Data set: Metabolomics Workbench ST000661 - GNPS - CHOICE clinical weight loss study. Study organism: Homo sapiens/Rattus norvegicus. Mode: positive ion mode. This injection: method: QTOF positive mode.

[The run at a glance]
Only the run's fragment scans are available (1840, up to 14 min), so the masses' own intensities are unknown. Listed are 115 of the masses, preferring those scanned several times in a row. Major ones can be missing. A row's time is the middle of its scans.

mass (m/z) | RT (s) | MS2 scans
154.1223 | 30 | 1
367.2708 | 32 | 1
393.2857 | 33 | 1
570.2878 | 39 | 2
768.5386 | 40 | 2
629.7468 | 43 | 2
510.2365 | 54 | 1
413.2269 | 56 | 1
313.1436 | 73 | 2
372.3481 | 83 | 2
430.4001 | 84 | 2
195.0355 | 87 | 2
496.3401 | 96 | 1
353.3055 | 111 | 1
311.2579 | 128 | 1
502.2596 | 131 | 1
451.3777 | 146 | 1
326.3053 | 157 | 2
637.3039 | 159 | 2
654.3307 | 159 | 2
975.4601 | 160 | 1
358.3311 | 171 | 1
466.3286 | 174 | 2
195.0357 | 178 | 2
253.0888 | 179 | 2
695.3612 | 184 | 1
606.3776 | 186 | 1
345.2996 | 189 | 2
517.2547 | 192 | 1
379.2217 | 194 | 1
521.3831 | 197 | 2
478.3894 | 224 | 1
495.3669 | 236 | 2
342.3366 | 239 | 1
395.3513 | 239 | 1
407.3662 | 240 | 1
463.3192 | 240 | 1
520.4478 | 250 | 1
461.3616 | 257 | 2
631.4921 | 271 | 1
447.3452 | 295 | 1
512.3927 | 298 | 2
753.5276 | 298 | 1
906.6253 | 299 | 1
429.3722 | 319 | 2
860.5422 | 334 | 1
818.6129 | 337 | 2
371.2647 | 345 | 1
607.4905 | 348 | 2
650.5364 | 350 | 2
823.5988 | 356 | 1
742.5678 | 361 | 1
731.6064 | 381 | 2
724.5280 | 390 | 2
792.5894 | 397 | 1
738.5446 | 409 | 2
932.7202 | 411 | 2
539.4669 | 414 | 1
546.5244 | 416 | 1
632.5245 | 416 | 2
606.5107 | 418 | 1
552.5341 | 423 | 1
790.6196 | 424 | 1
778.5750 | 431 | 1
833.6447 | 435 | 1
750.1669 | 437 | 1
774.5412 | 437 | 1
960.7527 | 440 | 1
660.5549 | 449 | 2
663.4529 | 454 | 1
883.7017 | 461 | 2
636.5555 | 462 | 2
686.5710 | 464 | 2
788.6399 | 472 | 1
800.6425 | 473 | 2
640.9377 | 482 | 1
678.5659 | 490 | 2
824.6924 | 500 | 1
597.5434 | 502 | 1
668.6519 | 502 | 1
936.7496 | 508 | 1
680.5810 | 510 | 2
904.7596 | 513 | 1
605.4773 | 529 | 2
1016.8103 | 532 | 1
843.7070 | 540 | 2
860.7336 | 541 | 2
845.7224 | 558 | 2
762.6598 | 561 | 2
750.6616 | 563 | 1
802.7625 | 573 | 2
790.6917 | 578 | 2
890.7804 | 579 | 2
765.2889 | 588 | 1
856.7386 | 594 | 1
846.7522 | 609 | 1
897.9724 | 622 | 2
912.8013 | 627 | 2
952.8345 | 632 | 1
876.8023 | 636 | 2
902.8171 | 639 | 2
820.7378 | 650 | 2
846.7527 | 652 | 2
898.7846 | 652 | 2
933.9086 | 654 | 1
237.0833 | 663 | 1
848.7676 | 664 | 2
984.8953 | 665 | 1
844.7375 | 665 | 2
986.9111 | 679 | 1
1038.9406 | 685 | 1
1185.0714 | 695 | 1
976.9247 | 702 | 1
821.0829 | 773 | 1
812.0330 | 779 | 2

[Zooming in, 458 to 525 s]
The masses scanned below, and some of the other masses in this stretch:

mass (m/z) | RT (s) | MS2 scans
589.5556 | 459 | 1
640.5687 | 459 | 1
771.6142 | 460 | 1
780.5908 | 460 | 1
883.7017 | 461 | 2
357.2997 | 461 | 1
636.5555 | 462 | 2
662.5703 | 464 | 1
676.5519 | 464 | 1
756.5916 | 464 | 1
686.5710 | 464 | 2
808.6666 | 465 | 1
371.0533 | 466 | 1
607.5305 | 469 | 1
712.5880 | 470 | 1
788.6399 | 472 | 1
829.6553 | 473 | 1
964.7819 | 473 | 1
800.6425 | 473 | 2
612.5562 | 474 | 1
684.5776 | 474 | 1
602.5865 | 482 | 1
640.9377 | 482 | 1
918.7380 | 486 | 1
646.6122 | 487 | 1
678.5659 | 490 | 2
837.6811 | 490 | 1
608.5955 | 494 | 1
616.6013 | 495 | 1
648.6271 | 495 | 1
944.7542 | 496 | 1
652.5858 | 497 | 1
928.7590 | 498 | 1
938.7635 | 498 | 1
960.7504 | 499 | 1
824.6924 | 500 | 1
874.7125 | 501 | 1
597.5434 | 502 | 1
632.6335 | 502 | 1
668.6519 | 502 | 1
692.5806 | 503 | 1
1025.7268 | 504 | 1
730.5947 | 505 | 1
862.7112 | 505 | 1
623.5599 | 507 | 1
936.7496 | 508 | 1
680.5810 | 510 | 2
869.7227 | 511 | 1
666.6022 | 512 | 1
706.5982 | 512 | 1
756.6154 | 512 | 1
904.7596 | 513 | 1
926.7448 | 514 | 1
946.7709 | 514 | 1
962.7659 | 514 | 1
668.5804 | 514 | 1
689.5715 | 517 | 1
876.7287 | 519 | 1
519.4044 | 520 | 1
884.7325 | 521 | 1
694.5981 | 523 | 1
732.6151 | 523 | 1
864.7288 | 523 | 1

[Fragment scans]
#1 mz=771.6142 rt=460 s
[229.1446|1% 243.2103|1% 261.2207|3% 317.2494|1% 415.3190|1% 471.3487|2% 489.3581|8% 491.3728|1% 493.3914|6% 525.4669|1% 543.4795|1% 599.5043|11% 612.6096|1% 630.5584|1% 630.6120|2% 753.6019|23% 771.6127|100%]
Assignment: Best ion formula, uncertain: C48H83O7+. Estimated probability 0.62.
Peak formulas, by exact mass: m/z 771.6127 C48H83O7+ precursor | m/z 753.6019 C48H81O6+ loss of H2O | m/z 630.6120 C46H78+• | m/z 599.5043 C39H67O4+ | m/z 543.4795 C36H63O3+ | m/z 525.4669 C36H61O2+ | m/z 493.3914 C30H53O5+ | m/z 491.3728 C30H51O5+ | m/z 489.3581 C30H49O5+ | m/z 471.3487 C30H47O4+ | m/z 415.3190 C27H43O3+ | m/z 317.2494 C21H33O2+ | m/z 261.2207 C18H29O+ | m/z 243.2103 C18H27+ | m/z 229.1446 C12H21O4+

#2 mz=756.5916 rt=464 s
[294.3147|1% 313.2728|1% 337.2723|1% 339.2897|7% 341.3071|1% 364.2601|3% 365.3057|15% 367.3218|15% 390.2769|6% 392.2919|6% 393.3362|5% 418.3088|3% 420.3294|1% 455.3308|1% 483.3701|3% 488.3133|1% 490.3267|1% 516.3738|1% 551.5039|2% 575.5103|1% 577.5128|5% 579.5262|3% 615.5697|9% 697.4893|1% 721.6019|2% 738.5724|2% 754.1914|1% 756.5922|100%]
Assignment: Likely formula C43H82NO7P ([M+H]+, ion C43H83NO7P+). Estimated probability 0.93. Class: Glycerophospholipids.
Peak formulas, by exact mass: m/z 756.5922 C43H83NO7P+ precursor | m/z 615.5697 C41H75O3+ | m/z 551.5039 C35H67O4+ | m/z 488.3133 C25H47NO6P+ | m/z 455.3308 C26H48O4P+ | m/z 418.3088 C22H45NO4P+ | m/z 393.3362 C25H45O3+ | m/z 392.2919 C20H43NO4P+ | m/z 390.2769 C20H41NO4P+ | m/z 367.3218 C23H43O3+ | m/z 365.3057 C23H41O3+ | m/z 364.2601 C18H39NO4P+ | m/z 341.3071 C21H41O3+ | m/z 339.2897 C21H39O3+ | m/z 337.2723 C21H37O3+ | m/z 313.2728 C19H37O3+ | m/z 294.3147 C20H40N+

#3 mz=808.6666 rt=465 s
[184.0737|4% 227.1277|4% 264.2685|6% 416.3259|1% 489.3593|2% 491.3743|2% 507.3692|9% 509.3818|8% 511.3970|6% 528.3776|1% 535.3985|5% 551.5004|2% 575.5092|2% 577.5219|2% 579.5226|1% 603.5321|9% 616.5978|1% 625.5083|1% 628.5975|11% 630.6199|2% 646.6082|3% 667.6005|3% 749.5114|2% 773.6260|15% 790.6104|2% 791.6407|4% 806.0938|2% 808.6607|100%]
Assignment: The fragments point to hexosylceramide: HexCer 18:1;O2/24:2, C48H89NO8, [M+H]+. Double-bond positions are not determined.
Peak formulas, by exact mass: m/z 808.6607 C48H90NO8+ precursor | m/z 791.6407 C48H87O8+ loss of NH3 | m/z 773.6260 C48H85O7+ loss of H2O + NH3 | m/z 667.6005 C45H79O3+ | m/z 646.6082 C46H78O+• | m/z 630.6199 C42H80NO2+ | m/z 603.5321 C39H71O4+ | m/z 577.5219 C37H69O4+ | m/z 535.3985 C32H55O6+ | m/z 509.3818 C30H53O6+ | m/z 507.3692 C30H51O6+ | m/z 491.3743 C30H51O5+ | m/z 264.2685 C18H34N+ | m/z 227.1277 C12H19O4+

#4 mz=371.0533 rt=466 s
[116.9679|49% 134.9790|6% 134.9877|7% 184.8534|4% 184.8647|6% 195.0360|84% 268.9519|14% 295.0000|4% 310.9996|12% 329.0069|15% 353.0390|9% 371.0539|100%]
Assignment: Likely metal adduct ion. Estimated probability 0.78.

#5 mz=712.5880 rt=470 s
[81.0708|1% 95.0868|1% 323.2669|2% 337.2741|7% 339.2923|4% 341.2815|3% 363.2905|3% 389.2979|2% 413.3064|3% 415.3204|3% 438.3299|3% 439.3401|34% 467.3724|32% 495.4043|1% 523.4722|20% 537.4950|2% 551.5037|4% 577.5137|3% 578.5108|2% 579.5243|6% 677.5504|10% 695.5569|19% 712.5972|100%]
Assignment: Fragments are those of a diacylglycerol. Mass fits DG 42:7, C45H74O5, as [M+NH4]+.
Peak formulas, by exact mass: m/z 677.5504 C45H73O4+ loss of H2O + NH3 | m/z 551.5037 C35H67O4+ | m/z 523.4722 C33H63O4+ | m/z 495.4043 C30H55O5+ | m/z 467.3724 C28H51O5+ | m/z 439.3401 C26H47O5+ | m/z 415.3204 C27H43O3+ | m/z 413.3064 C27H41O3+ | m/z 363.2905 C23H39O3+ | m/z 339.2923 C24H37N+• | m/z 337.2741 C21H37O3+ | m/z 81.0708 C6H9+

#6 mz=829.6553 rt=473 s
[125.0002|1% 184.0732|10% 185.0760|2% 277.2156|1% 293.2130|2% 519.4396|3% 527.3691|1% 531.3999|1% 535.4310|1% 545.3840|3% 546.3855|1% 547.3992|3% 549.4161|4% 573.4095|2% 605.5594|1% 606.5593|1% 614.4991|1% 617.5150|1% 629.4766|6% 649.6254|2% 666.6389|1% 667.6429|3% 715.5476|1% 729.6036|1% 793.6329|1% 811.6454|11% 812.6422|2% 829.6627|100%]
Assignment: Neutral losses: H2O to 811.6454, 2 H2O to 793.6329.

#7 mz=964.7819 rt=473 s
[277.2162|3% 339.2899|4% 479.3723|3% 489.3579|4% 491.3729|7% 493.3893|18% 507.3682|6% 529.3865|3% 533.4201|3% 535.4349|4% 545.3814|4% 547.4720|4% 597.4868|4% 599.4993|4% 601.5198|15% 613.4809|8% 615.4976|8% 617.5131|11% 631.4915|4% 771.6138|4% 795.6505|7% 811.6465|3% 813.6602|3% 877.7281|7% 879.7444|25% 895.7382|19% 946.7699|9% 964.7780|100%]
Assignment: Best ion formula, uncertain: C57H106NO10+. This ion alone may not settle the call. Estimated probability 0.51.
Peak formulas, by exact mass: m/z 964.7780 C57H106NO10+ precursor | m/z 946.7699 C57H104NO9+ loss of H2O | m/z 631.4915 C39H67O6+ | m/z 617.5131 C39H69O5+ | m/z 615.4976 C39H67O5+ | m/z 601.5198 C39H69O4+ | m/z 547.4720 C35H63O4+ | m/z 535.4349 C33H59O5+ | m/z 533.4201 C33H57O5+ | m/z 507.3682 C30H51O6+ | m/z 493.3893 C30H53O5+ | m/z 491.3729 C30H51O5+ | m/z 489.3579 C30H49O5+ | m/z 479.3723 C29H51O5+ | m/z 339.2899 C21H39O3+ | m/z 277.2162 C18H29O2+

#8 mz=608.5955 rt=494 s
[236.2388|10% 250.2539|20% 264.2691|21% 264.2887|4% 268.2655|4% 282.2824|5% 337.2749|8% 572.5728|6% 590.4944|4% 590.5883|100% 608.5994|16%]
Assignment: Likely formula C39H77NO3 ([M+H]+, ion C39H78NO3+). Estimated probability 0.98.
Peak formulas, by exact mass: m/z 608.5994 C39H78NO3+ precursor | m/z 590.5883 C39H76NO2+ loss of H2O | m/z 264.2691 C18H34N+ | m/z 250.2539 C17H32N+ | m/z 236.2388 C16H30N+

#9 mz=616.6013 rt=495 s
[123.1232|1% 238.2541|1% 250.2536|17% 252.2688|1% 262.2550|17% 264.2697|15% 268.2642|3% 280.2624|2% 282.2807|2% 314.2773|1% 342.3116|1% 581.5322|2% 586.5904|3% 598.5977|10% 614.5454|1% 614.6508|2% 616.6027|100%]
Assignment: Lipid: Cer 41:2;O2 (C41H79NO3, [M+H-H2O]+). Sum composition; the individual chains are not resolved.
Peak formulas, by exact mass: m/z 616.6027 C41H78NO2+ precursor | m/z 586.5904 C40H76NO+ loss of CH2O | m/z 282.2807 C18H36NO+ | m/z 280.2624 C18H34NO+ | m/z 268.2642 C17H34NO+ | m/z 264.2697 C18H34N+ | m/z 252.2688 C17H34N+ | m/z 250.2536 C17H32N+ | m/z 238.2541 C16H32N+

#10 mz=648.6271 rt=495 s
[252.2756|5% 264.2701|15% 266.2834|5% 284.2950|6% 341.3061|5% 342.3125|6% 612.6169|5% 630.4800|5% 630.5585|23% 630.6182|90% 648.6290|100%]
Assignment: Likely formula C42H81NO3 ([M+H]+, ion C42H82NO3+). Estimated probability 0.90.
Peak formulas, by exact mass: m/z 648.6290 C42H82NO3+ precursor | m/z 630.6182 C42H80NO2+ loss of H2O | m/z 341.3061 C21H41O3+ | m/z 284.2950 C18H38NO+ | m/z 266.2834 C18H36N+ | m/z 264.2701 C18H34N+

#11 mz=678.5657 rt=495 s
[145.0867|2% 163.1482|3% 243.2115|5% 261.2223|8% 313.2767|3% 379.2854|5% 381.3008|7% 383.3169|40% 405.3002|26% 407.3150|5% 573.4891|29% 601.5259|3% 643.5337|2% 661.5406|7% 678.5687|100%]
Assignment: Likely formula C41H72O6 ([M+NH4]+, ion C41H76NO6+). Estimated probability 0.98.
Peak formulas, by exact mass: m/z 678.5687 C41H76NO6+ precursor | m/z 661.5406 C41H73O6+ loss of NH3 | m/z 643.5337 C41H71O5+ loss of H2O + NH3 | m/z 573.4891 C37H65O4+ | m/z 407.3150 C25H43O4+ | m/z 405.3002 C25H41O4+ | m/z 383.3169 C23H43O4+ | m/z 381.3008 C23H41O4+ | m/z 379.2854 C23H39O4+ | m/z 261.2223 C18H29O+ | m/z 243.2115 C18H27+ | m/z 163.1482 C12H19+ | m/z 145.0867 C7H13O3+

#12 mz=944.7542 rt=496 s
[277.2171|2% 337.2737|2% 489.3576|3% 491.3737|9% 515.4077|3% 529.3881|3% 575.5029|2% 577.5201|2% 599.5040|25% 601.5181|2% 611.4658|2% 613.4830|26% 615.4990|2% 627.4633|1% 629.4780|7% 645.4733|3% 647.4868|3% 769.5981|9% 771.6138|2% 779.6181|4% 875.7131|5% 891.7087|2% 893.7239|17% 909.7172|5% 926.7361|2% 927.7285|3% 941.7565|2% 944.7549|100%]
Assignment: Neutral losses: NH3 to 927.7285, H2O + NH3 to 909.7172.

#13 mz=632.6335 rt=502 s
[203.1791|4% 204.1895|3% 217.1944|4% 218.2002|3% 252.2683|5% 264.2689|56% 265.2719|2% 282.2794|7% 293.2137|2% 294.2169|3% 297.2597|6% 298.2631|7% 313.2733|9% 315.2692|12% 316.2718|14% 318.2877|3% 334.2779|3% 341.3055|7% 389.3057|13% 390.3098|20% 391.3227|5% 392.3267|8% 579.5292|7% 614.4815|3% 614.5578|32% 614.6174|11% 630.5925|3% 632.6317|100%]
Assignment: Best ion formula, uncertain: C42H82NO2+.

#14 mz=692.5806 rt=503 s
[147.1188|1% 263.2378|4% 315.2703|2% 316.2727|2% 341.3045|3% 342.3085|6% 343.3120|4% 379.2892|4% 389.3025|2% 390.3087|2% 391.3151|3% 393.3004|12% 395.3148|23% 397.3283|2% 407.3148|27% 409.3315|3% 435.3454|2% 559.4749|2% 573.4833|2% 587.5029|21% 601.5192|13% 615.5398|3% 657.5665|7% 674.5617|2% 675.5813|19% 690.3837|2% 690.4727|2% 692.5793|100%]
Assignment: The ion is C42H78NO6+. Estimated probability 0.92. Class: Glycerolipids.
Peak formulas, by exact mass: m/z 692.5793 C42H78NO6+ precursor | m/z 675.5813 C42H77NO5+• | m/z 657.5665 C42H75NO4+• | m/z 601.5192 C39H69O4+ loss of C3H9NO2 | m/z 587.5029 C38H67O4+ | m/z 559.4749 C36H63O4+ | m/z 435.3454 C27H47O4+ | m/z 409.3315 C25H45O4+ | m/z 407.3148 C25H43O4+ | m/z 395.3148 C24H43O4+ | m/z 393.3004 C24H41O4+ | m/z 379.2892 C26H37NO+• | m/z 341.3045 C21H41O3+ | m/z 315.2703 C22H35O+ | m/z 263.2378 C18H31O+

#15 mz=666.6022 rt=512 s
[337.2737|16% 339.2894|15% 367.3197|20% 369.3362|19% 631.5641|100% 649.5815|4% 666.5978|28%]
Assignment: Likely formula C41H76O5 ([M+NH4]+, ion C41H80NO5+). Estimated probability 0.99.
Peak formulas, by exact mass: m/z 666.5978 C41H80NO5+ precursor | m/z 631.5641 C41H75O4+ loss of H2O + NH3 | m/z 369.3362 C23H45O3+ | m/z 367.3197 C23H43O3+ | m/z 339.2894 C21H39O3+ | m/z 337.2737 C21H37O3+

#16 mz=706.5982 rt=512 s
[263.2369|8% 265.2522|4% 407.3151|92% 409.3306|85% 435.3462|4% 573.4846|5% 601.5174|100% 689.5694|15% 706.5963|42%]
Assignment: Level 3: TG 40:3 | C43H76O6 | [M+NH4]+.
Peak formulas, by exact mass: m/z 706.5963 C43H80NO6+ precursor | m/z 689.5694 C43H77O6+ loss of NH3 | m/z 601.5174 C39H69O4+ | m/z 435.3462 C27H47O4+ | m/z 409.3306 C25H45O4+ | m/z 407.3151 C25H43O4+ | m/z 265.2522 C18H33O+ | m/z 263.2369 C18H31O+

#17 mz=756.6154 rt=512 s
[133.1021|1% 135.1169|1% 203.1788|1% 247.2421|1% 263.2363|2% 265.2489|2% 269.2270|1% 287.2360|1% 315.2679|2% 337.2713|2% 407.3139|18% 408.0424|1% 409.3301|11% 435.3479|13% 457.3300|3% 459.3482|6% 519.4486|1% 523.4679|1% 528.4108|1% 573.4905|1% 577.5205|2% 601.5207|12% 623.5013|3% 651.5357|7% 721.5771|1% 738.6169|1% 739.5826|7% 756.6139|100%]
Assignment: [M+NH4]+ of TG 44:6, C47H78O6 (rule-based lipid annotation).
Peak formulas, by exact mass: m/z 756.6139 C47H82NO6+ precursor | m/z 721.5771 C47H77O5+ loss of H2O + NH3 | m/z 651.5357 C43H71O4+ | m/z 623.5013 C41H67O4+ | m/z 601.5207 C39H69O4+ | m/z 577.5205 C37H69O4+ | m/z 573.4905 C37H65O4+ | m/z 459.3482 C29H47O4+ | m/z 457.3300 C29H45O4+ | m/z 435.3479 C27H47O4+ | m/z 409.3301 C25H45O4+ | m/z 407.3139 C25H43O4+ | m/z 315.2679 C22H35O+ | m/z 287.2360 C20H31O+ | m/z 269.2270 C20H29+ | m/z 263.2363 C18H31O+ | m/z 247.2421 C18H31+ | m/z 203.1788 C15H23+ | m/z 135.1169 C10H15+ | m/z 133.1021 C10H13+

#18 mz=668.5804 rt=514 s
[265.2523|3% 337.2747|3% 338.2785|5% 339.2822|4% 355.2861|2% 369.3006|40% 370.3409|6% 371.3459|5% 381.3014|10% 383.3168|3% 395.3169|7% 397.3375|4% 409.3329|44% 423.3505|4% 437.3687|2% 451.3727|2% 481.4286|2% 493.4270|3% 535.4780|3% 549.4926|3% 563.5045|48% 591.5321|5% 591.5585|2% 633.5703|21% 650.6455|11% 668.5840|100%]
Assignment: The ion is C40H78NO6+. Estimated probability 0.97. Class: Glycerolipids.
Peak formulas, by exact mass: m/z 668.5840 C40H78NO6+ precursor | m/z 633.5703 C40H75NO4+• | m/z 591.5321 C38H71O4+ loss of C2H7NO2 | m/z 563.5045 C36H67O4+ | m/z 493.4270 C31H57O4+ | m/z 409.3329 C25H45O4+ | m/z 395.3169 C24H43O4+ | m/z 383.3168 C23H43O4+ | m/z 381.3014 C23H41O4+ | m/z 369.3006 C22H41O4+ | m/z 355.2861 C21H39O4+ | m/z 337.2747 C21H37O3+ | m/z 265.2523 C18H33O+

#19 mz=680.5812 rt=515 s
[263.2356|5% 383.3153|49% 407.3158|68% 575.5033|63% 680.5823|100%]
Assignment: Likely formula C41H74O6 ([M+NH4]+, ion C41H78NO6+). Estimated probability 1.00.
Peak formulas, by exact mass: m/z 680.5823 C41H78NO6+ precursor | m/z 575.5033 C37H67O4+ | m/z 407.3158 C25H43O4+ | m/z 383.3153 C23H43O4+

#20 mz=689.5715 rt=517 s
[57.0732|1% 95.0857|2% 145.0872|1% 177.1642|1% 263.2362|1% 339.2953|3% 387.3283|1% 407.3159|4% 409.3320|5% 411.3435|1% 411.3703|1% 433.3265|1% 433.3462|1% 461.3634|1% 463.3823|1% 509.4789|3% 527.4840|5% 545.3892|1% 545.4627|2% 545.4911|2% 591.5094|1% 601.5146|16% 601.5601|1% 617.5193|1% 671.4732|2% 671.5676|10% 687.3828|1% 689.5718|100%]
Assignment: Elutes with scan 16, and together they fit one molecule, C43H76O6, as [M+NH4]+ there and [M+H]+ here. So this ion is probably C43H77O6+.

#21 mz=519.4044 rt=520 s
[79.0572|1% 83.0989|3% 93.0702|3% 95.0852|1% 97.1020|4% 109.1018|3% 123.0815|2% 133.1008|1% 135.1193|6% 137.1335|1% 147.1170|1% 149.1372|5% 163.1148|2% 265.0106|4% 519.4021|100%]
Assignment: Fragments with one fitting formula: 147.1170 C11H15+, 137.1335 C10H17+, 133.1008 C10H13+, 109.1018 C8H13+, 97.1020 C7H13+, 95.0852 C7H11+, 93.0702 C7H9+.

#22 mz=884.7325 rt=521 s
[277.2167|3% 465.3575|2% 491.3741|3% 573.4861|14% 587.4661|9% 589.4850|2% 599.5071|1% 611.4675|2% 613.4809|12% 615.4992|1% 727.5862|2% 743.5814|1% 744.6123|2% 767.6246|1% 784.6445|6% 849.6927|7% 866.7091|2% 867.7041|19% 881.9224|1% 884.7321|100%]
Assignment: The ion is C55H98NO7+. Estimated probability 0.98.
Peak formulas, by exact mass: m/z 884.7321 C55H98NO7+ precursor | m/z 867.7041 C55H95O7+ loss of NH3 | m/z 784.6445 C49H86NO6+ | m/z 744.6123 C46H82NO6+ | m/z 743.5814 C46H79O7+ | m/z 727.5862 C46H79O6+ | m/z 615.4992 C39H67O5+ | m/z 613.4809 C39H65O5+ | m/z 611.4675 C39H63O5+ | m/z 599.5071 C39H67O4+ | m/z 589.4850 C37H65O5+ | m/z 587.4661 C37H63O5+ | m/z 573.4861 C37H65O4+ | m/z 491.3741 C30H51O5+ | m/z 465.3575 C28H49O5+ | m/z 277.2167 C18H29O2+

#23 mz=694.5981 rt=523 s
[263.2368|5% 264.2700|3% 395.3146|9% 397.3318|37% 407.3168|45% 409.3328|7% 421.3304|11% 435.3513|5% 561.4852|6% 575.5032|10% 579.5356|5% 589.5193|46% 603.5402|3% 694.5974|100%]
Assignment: Likely formula C42H76O6 ([M+NH4]+, ion C42H80NO6+). Estimated probability 0.95. Class: Glycerolipids.
Peak formulas, by exact mass: m/z 694.5974 C42H80NO6+ precursor | m/z 589.5193 C38H69O4+ | m/z 579.5356 C37H71O4+ | m/z 575.5032 C37H67O4+ | m/z 421.3304 C26H45O4+ | m/z 409.3328 C25H45O4+ | m/z 407.3168 C25H43O4+ | m/z 397.3318 C24H45O4+ | m/z 395.3146 C24H43O4+ | m/z 264.2700 C18H34N+ | m/z 263.2368 C18H31O+

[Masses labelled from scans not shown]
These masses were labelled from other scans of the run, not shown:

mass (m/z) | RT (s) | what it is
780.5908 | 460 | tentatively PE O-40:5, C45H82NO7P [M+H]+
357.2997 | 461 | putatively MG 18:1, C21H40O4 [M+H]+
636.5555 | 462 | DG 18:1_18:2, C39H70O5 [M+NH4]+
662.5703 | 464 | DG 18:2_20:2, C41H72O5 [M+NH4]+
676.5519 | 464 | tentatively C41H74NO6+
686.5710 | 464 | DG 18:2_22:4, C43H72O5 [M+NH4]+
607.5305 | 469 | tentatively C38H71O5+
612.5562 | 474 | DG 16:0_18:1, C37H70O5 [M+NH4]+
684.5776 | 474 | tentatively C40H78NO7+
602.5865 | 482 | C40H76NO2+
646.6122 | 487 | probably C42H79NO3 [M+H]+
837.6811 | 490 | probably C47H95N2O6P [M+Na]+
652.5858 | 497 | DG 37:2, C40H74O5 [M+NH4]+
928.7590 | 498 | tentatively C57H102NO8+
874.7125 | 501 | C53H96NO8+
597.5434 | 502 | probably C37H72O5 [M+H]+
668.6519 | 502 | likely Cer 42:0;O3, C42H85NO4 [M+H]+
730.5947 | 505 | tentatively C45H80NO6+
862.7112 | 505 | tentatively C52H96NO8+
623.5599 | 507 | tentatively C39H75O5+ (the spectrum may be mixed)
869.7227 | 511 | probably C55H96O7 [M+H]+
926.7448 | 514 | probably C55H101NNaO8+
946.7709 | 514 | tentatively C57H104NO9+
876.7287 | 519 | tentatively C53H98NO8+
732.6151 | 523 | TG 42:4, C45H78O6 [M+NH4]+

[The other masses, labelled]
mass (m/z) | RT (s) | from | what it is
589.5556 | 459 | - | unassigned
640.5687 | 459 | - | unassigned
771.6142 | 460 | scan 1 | tentatively C48H83O7+
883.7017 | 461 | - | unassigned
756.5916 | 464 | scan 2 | probably C43H82NO7P [M+H]+
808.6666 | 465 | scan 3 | HexCer 18:1;O2/24:2, C48H89NO8 [M+H]+
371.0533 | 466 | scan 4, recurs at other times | probably a metal adduct ion (perhaps background, or a peak's tail)
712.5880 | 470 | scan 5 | DG 42:7, C45H74O5 [M+NH4]+
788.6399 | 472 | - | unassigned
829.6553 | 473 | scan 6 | unassigned
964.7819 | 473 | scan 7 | tentatively C57H106NO10+
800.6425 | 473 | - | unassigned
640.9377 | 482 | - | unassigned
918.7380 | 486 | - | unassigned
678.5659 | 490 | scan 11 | probably C41H72O6 [M+NH4]+
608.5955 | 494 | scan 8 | probably C39H77NO3 [M+H]+
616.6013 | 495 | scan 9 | Cer 41:2;O2, C41H79NO3 [M+H-H2O]+
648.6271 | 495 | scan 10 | probably C42H81NO3 [M+H]+
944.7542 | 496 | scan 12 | unassigned
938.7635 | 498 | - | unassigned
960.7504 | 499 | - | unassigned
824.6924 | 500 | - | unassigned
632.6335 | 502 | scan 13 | tentatively C42H82NO2+
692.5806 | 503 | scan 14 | C42H78NO6+
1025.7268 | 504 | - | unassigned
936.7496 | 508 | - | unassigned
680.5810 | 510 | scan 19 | probably C41H74O6 [M+NH4]+
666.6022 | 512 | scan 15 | probably C41H76O5 [M+NH4]+
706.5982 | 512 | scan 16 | TG 40:3, C43H76O6 [M+NH4]+
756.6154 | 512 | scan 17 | TG 44:6, C47H78O6 [M+NH4]+
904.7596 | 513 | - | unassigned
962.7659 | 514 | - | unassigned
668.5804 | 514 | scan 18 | C40H78NO6+
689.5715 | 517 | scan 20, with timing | probably [M+H]+ of the molecule that gives 706.5982 (TG 40:3)
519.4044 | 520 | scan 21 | unassigned
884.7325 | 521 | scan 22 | C55H98NO7+
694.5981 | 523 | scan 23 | probably C42H76O6 [M+NH4]+
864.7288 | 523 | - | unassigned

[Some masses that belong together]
- At 512 s, 2 masses probably come from one molecule, TG 40:3 (C43H76O6): 706.5982 [M+NH4]+ and 689.5715 [M+H]+.